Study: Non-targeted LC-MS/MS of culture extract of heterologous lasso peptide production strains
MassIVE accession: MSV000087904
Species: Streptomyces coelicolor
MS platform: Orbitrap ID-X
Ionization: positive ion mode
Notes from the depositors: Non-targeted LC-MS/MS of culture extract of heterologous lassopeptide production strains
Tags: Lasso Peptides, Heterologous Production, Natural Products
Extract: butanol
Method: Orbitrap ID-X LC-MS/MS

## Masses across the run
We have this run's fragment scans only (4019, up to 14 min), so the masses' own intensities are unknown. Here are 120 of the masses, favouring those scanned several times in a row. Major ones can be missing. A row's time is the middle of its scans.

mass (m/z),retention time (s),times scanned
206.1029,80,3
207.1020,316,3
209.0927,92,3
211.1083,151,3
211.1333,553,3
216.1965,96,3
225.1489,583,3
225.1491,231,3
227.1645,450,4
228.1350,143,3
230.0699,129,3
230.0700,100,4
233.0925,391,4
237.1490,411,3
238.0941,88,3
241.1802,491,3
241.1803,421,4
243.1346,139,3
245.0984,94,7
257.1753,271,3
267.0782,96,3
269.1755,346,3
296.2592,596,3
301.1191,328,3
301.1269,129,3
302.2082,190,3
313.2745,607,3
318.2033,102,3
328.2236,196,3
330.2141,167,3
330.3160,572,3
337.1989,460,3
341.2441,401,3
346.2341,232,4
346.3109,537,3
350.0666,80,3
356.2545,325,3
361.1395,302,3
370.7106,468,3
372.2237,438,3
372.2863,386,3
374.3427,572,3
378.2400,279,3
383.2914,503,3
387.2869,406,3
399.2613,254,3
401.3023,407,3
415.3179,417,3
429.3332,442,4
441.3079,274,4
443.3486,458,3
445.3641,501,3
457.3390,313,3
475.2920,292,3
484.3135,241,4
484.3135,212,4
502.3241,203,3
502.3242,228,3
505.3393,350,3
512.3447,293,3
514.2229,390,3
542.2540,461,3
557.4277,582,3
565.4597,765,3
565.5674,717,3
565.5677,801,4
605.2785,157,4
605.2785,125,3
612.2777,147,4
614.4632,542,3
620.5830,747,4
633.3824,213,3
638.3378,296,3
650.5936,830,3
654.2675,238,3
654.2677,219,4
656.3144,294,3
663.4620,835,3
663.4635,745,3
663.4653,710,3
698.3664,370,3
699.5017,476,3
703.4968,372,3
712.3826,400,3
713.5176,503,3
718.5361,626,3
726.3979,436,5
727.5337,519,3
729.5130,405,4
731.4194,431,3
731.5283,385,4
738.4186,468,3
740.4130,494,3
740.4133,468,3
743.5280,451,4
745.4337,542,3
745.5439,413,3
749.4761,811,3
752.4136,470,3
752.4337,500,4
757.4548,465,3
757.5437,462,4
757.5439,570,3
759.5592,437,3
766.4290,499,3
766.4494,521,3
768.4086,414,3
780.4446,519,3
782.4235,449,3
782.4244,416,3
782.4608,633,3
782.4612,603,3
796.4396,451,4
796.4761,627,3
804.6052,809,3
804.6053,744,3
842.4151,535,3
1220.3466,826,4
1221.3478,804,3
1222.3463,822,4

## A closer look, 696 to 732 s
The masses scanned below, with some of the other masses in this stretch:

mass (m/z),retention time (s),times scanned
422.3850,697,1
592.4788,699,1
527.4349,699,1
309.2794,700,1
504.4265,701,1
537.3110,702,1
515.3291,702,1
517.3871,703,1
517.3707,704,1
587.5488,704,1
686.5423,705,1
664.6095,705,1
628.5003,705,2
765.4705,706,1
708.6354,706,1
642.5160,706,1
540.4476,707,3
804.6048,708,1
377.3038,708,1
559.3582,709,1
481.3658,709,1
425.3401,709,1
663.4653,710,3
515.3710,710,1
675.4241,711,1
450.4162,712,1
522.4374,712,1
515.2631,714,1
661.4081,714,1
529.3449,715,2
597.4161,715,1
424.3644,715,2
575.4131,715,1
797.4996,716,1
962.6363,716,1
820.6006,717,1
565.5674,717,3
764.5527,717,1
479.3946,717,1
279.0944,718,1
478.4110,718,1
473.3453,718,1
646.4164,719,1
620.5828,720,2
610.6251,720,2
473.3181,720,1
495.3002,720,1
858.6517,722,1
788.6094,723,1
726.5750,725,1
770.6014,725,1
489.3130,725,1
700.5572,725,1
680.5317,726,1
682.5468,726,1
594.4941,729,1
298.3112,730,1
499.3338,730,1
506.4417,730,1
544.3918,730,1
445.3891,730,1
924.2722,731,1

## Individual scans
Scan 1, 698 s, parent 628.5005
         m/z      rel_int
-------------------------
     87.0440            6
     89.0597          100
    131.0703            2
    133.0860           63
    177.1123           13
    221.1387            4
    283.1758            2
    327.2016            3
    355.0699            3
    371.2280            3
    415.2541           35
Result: Fragment formulas: 415.2541 C18H39O10+, 177.1123 C8H17O4+, 133.0860 C6H13O3+, 89.0597 C4H9O2+. Tentatively CCCCCCCCCCCCCCOCCOCCOCCOCCOCCOCCOCCOCCOCCO or a related isomer (C32H66O10, [M+NH4]+). Confidence 0.65. Likely class: Organooxygen compounds.

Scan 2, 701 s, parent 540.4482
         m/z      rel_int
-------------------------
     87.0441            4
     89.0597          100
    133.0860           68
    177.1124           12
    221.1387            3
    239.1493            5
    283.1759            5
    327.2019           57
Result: Fragment formulas: 327.2019 C14H31O8+, 283.1759 C12H27O7+, 239.1493 C10H23O6+. Tentatively CCCCCCCCCCCCCCOCCOCCOCCOCCOCCOCCOCCO or a related isomer (C28H58O8, [M+NH4]+). Confidence 0.61. Likely class: Organooxygen compounds.

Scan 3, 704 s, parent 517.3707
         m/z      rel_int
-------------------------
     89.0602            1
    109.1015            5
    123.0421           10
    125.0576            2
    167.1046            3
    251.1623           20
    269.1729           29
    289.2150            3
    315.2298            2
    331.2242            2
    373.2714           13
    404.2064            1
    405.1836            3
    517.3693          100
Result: Best ion formula, uncertain: C26H54NaO8+. This ion alone may not settle the call. Confidence 0.57.

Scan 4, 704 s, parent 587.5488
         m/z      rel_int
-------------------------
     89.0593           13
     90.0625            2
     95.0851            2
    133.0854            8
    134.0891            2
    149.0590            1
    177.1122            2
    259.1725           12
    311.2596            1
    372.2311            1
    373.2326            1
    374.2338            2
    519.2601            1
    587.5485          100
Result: Tentatively N-[2-(hexadecanoylamino)ethyl]octadecanamide, CCCCCCCCCCCCCCCCCC(=O)NCCNC(=O)CCCCCCCCCCCCCCC or a related isomer (C36H72N2O2, [M+Na]+). This ion alone may not settle the call. Confidence 0.58.

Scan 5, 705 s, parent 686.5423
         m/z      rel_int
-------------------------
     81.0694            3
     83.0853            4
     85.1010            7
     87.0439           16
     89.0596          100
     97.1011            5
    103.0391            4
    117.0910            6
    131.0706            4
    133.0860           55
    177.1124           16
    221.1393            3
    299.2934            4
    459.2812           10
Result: Assigned ions: 177.1124 C8H17O4+, 133.0860 C6H13O3+, 89.0596 C4H9O2+. C35H76NO11+; most likely C35H72O11 as [M+NH4]+. No structure assigned. Confidence 0.90.
Chance of each structure for C35H72O11 [M+NH4]+:
- CCCCCCCCCCCCCCCOCCOCCOCCOCCOCCOCCOCCOCCOCCOCCO 0.33
- CCCCCCCCCCCCCC(C)OCCOCCOCCOCCOCCOCCOCCOCCOCCOCCO (in silico) 0.04
- something else 0.63

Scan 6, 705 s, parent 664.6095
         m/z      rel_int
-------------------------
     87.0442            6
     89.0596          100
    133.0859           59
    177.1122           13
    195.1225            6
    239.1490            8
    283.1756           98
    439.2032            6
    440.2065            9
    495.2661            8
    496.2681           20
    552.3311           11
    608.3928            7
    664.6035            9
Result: Fragments: 283.1756 C12H27O7+, 239.1490 C10H23O6+, 87.0442 C4H7O2+. Best ion formula, uncertain: C38H82NO7+. Confidence 0.63.
Chance of each structure for C38H78O7 [M+NH4]+:
- CCCCCCCCCCCCCOCCOCCOCCOCCOCCOCCOCCCCCCCCCCCCC 0.13
- CCCCCCCCCCCCCCCCCCCCCCCCCCOCCOCCOCCOCCOCCOCCO (in silico) 0.06
- something else 0.81

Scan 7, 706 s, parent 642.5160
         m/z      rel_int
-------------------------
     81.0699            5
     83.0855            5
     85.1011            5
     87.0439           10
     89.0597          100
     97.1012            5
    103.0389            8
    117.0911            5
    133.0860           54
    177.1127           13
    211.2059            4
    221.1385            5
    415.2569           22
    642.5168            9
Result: Assigned ions: 177.1127 C8H17O4+, 133.0860 C6H13O3+, 89.0597 C4H9O2+, 87.0439 C4H7O2+. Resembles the [M+NH4]+ spectrum of Polidocanol (CCCCCCCCCCCCOCCOCCOCCOCCOCCOCCOCCOCCOCCO, m/z 600.4681); the precursor differs by +C3H6. 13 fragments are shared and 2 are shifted. Ion C33H72NO10+, neutral C33H68O10. The scaffold is a hypothesis.

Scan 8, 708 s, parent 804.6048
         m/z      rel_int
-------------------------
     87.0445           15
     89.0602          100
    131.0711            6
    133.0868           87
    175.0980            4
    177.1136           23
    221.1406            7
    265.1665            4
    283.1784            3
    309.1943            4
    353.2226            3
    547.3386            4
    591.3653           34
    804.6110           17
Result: Best ion formula, uncertain: C40H86NO14+. Confidence 0.50. Likely class: Organooxygen compounds.
Chance of each structure for C40H82O14 [M+NH4]+:
- CCCCCCCCCCCCCCOCCOCCOCCOCCOCCOCCOCCOCCOCCOCCOCCOCCOCCO 0.42
- something else 0.58

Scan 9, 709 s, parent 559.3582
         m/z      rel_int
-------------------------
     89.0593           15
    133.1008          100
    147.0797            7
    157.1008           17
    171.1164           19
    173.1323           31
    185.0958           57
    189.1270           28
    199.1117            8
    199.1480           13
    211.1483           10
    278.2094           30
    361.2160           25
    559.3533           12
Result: Fragments with one fitting formula: 173.1323 C13H17+, 171.1164 C13H15+, 157.1008 C12H13+, 133.1008 C10H13+, 89.0593 C4H9O2+.

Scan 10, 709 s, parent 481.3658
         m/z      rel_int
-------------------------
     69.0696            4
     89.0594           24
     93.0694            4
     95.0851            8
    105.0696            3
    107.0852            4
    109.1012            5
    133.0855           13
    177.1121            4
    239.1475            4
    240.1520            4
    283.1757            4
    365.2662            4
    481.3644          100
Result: Fragments with one fitting formula: 109.1012 C8H13+, 107.0852 C8H11+, 95.0851 C7H11+, 89.0594 C4H9O2+, 69.0696 C5H9+. Candidate ion formulas, none certain: C25H54O6P+ 0.40.

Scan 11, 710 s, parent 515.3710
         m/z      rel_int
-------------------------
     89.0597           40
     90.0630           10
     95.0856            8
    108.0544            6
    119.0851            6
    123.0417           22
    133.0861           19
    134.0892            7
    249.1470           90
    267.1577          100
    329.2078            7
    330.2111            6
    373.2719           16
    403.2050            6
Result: Fragments with one fitting formula: 133.0861 C6H13O3+, 119.0851 C9H11+, 95.0856 C7H11+, 89.0597 C4H9O2+.

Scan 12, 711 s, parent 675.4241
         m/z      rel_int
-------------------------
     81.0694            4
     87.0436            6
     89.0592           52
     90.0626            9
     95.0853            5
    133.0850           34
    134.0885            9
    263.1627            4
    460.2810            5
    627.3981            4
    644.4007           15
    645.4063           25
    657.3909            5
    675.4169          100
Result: Fragments with one fitting formula: 95.0853 C7H11+, 89.0592 C4H9O2+, 87.0436 C4H7O2+, 81.0694 C6H9+.

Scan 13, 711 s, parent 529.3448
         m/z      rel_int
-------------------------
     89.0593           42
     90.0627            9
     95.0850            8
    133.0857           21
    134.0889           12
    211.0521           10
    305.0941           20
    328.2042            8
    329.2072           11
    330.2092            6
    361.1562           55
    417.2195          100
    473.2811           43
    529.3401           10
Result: Losses from the precursor: C4H8 to 473.2811. Fragments with one fitting formula: 95.0850 C7H11+, 89.0593 C4H9O2+.

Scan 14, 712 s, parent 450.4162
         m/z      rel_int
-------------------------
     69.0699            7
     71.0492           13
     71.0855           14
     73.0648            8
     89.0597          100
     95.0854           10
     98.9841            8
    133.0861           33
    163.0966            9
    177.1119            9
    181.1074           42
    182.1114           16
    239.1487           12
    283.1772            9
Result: Fragment formulas: 181.1074 C7H17O5+, 71.0855 C5H11+, 71.0492 C4H7O+. Best ion formula, uncertain: C25H56NO5+. Confidence 0.53.

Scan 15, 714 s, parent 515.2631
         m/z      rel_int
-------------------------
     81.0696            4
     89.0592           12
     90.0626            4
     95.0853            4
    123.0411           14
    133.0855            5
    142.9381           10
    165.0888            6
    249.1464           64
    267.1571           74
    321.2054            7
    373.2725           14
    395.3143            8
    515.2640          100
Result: Assigned ions: 267.1571 C13H24NaO4+, 249.1464 C13H22NaO3+, 123.0411 C5H8NaO2+. Best ion formula, uncertain: C27H40NaO8+. Confidence 0.79.

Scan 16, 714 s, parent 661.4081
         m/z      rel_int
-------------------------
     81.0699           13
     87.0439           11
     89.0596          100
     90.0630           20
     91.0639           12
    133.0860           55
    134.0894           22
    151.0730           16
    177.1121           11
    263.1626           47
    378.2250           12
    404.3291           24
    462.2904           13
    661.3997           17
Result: Fragments with one fitting formula: 133.0860 C6H13O3+, 89.0596 C4H9O2+, 87.0439 C4H7O2+, 81.0699 C6H9+.

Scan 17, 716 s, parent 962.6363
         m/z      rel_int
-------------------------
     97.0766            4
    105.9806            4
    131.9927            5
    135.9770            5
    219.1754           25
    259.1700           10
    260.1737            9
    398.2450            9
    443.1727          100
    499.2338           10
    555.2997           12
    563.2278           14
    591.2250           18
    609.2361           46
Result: Fragments: 563.2278 C32H35O9+, 219.1754 C15H23O+. Best ion formula, uncertain: C57H88NO11+. Confidence 0.81.

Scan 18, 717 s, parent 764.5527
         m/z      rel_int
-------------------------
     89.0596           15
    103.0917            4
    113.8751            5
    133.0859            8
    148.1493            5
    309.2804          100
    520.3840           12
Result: Fragments with one fitting formula: 133.0859 C6H13O3+, 89.0596 C4H9O2+.

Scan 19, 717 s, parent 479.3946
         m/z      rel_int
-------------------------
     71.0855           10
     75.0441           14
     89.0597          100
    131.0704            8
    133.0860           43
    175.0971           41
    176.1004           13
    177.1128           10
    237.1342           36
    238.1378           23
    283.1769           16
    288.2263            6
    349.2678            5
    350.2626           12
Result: Best ion formula, uncertain: C26H55O7+. Confidence 0.67.
Chance of each structure for C26H54O7 [M+H]+:
- 3,6,9,12,15,18-Hexaoxadotriacontan-1-ol, CCCCCCCCCCCCCCOCCOCCOCCOCCOCCOCCO 0.14
- something else 0.86

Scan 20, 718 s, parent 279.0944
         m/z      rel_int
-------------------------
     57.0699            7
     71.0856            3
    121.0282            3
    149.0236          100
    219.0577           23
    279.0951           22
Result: Ion formula C18H16OP+; adduct and structure open. Much of the strong signal is not assigned to this ion.

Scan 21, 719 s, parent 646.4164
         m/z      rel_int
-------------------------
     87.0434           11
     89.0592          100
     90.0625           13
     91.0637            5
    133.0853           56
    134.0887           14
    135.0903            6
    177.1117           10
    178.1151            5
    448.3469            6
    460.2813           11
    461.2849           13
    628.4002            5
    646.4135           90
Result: Peaks explained: 177.1117 C8H17O4+, 133.0853 C6H13O3+, 89.0592 C4H9O2+, 87.0434 C4H7O2+. Best ion formula, uncertain: C33H60NO11+. Confidence 0.58.

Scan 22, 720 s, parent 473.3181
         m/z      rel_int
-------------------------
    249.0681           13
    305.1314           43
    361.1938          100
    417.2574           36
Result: Assigned ions: 361.1938 C21H30O3P+, 305.1314 C17H22O3P+, 249.0681 C13H14O3P+. C29H46O3P+; most likely C29H45O3P as [M+H]+. No structure assigned. Confidence 0.92. Likely class: Benzene and substituted derivatives.
Chance of each structure for C29H45O3P [M+H]+:
- CC(C)(C)c1ccc(OP(C)(=O)Oc2ccc(C(C)(C)C)cc2C(C)(C)C)c(C(C)(C)C)c1 0.25
- bis(2,4-ditert-butylphenyl) methyl phosphite, COP(Oc1ccc(C(C)(C)C)cc1C(C)(C)C)Oc1ccc(C(C)(C)C)cc1C(C)(C)C 0.14
- Cc1cc(C(C)(C)C)c(OP(O)Oc2ccc(C(C)(C)C)cc2C(C)(C)C)c(C(C)(C)C)c1 0.11
- something else 0.50

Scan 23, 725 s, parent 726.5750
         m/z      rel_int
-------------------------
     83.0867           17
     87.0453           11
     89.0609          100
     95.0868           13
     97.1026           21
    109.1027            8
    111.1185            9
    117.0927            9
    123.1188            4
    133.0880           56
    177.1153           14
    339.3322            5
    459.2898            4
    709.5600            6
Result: Ion formula C38H80NO11+; adduct and structure open. A better scan would help confirm this.

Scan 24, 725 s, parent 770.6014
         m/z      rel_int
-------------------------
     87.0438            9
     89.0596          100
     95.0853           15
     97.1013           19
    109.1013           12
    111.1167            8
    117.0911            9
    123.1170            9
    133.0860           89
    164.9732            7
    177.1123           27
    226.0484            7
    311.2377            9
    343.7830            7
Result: Assigned product ions: 177.1123 C8H17O4+, 133.0860 C6H13O3+, 97.1013 C7H13+, 89.0596 C4H9O2+. C40H84NO12+; most likely C40H80O12 as [M+NH4]+. No structure assigned. Confidence 0.95. Likely class: Organooxygen compounds.
Chance of each structure for C40H80O12 [M+NH4]+:
- CCCCCCCCC=CCCCCCCCCOCCOCCOCCOCCOCCOCCOCCOCCOCCOCCOCCO (in silico) 0.20
- something else 0.80

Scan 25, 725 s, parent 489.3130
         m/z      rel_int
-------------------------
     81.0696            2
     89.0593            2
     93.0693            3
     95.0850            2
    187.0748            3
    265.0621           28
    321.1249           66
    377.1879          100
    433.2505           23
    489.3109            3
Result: Fragments: 377.1879 C21H30O4P+, 321.1249 C17H22O4P+. C29H46O4P+; most likely C29H45O4P as [M+H]+. No structure assigned. Confidence 0.94. Likely class: Organic phosphoric acids and derivatives.

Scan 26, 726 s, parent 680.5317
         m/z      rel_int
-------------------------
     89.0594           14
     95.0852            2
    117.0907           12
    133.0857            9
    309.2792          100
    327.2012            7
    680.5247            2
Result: Fragments: 327.2012 C14H31O8+, 309.2792 C20H37O2+, 117.0907 C6H13O2+. C36H74NO10+; most likely C36H70O10 as [M+NH4]+. No structure assigned. Confidence 0.95.
Chance of each structure for C36H70O10 [M+NH4]+:
- CCCCCCCCC=CCCCCCCCC(=O)OCCOCCOCCOCCOCCOCCOCCOCCOCC (in silico) 0.20
- something else 0.80

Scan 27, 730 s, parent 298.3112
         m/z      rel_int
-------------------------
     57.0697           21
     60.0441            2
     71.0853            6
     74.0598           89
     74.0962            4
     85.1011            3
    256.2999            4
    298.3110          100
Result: Assigned ions: 74.0598 C3H8NO+, 57.0697 C4H9+. C19H40NO+; most likely C19H39NO as [M+H]+. No structure assigned. Confidence 0.96.
Chance of each structure for C19H39NO [M+H]+:
- N-hexadecyl-N-methylacetamide, CCCCCCCCCCCCCCCCN(C)C(C)=O 0.18
- something else 0.82

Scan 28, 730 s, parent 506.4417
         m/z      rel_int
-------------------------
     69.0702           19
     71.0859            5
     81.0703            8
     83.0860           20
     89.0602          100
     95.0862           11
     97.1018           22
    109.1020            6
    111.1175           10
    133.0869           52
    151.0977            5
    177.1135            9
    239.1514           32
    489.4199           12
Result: Fragment formulas: 97.1018 C7H13+, 83.0860 C6H11+. C28H60NO6+; most likely C28H56O6 as [M+NH4]+. No structure assigned. Confidence 0.98. Likely class: Organooxygen compounds.
Chance of each structure for C28H56O6 [M+NH4]+:
- CCCCCCCCC=CCCCCCCCCOCCOCCOCCOCCOCCO 0.49
- something else 0.51

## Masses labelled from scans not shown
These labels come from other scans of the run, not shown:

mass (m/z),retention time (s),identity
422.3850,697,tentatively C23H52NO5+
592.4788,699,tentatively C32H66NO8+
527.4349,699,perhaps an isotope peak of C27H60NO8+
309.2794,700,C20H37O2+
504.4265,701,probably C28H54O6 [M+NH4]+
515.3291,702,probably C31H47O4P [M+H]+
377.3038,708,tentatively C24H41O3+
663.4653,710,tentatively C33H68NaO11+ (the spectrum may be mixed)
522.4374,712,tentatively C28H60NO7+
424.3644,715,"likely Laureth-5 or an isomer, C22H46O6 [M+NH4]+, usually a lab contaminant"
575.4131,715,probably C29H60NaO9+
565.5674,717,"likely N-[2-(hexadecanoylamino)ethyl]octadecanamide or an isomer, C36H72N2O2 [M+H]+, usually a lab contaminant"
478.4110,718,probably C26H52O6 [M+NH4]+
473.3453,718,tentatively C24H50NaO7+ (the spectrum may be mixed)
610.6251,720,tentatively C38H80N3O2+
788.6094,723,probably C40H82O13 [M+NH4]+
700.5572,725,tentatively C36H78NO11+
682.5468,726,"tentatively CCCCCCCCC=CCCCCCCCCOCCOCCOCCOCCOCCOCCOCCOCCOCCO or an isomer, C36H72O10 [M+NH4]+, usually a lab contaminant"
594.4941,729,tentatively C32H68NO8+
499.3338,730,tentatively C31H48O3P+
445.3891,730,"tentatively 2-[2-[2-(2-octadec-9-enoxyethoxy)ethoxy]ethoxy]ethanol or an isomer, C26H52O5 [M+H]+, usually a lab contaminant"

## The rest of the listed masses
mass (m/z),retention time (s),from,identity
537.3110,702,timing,probably [M+Na]+ of the molecule that gives 515.3291 (C31H47O4P)
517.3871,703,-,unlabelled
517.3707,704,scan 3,tentatively C26H54NaO8+
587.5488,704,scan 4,"tentatively N-[2-(hexadecanoylamino)ethyl]octadecanamide or an isomer, C36H72N2O2 [M+Na]+, usually a lab contaminant"
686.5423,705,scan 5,probably C35H72O11 [M+NH4]+
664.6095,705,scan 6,tentatively C38H82NO7+
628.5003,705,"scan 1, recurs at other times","tentatively CCCCCCCCCCCCCCOCCOCCOCCOCCOCCOCCOCCOCCOCCO or an isomer, C32H66O10 [M+NH4]+, usually a lab contaminant (perhaps background, or a peak's tail)"
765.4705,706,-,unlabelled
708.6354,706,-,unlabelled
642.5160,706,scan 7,probably C33H68O10 [M+NH4]+
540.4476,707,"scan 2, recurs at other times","tentatively CCCCCCCCCCCCCCOCCOCCOCCOCCOCCOCCOCCO or an isomer, C28H58O8 [M+NH4]+, usually a lab contaminant (perhaps background, or a peak's tail)"
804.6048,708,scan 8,tentatively C40H86NO14+
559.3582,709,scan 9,unlabelled
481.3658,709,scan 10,unlabelled
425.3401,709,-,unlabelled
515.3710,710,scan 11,unlabelled
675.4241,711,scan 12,unlabelled
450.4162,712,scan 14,tentatively C25H56NO5+
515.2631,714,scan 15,tentatively C27H40NaO8+
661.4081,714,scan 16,unlabelled
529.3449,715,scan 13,unlabelled
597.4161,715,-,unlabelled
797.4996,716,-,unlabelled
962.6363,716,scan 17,tentatively C57H88NO11+
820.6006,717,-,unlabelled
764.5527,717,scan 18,unlabelled
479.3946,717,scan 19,tentatively C26H55O7+
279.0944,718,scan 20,probably C18H16OP+ (the spectrum may be mixed)
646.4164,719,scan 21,tentatively C33H60NO11+
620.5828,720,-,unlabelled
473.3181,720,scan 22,probably C29H45O3P [M+H]+
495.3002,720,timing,probably [M+Na]+ of the molecule that gives 473.3181 (C29H45O3P)
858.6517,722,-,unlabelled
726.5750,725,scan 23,probably C38H80NO11+
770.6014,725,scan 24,probably C40H80O12 [M+NH4]+
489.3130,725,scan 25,probably C29H45O4P [M+H]+
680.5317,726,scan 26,probably C36H70O10 [M+NH4]+
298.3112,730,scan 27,probably C19H39NO [M+H]+
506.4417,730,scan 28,probably C28H56O6 [M+NH4]+
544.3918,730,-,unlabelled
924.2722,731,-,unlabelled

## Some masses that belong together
- At 702 s, 2 masses probably come from one molecule, C31H47O4P: 515.3291 [M+H]+ and 537.3110 [M+Na]+.
- At 720 s, 2 masses probably come from one molecule, C29H45O3P: 473.3181 [M+H]+ and 495.3002 [M+Na]+.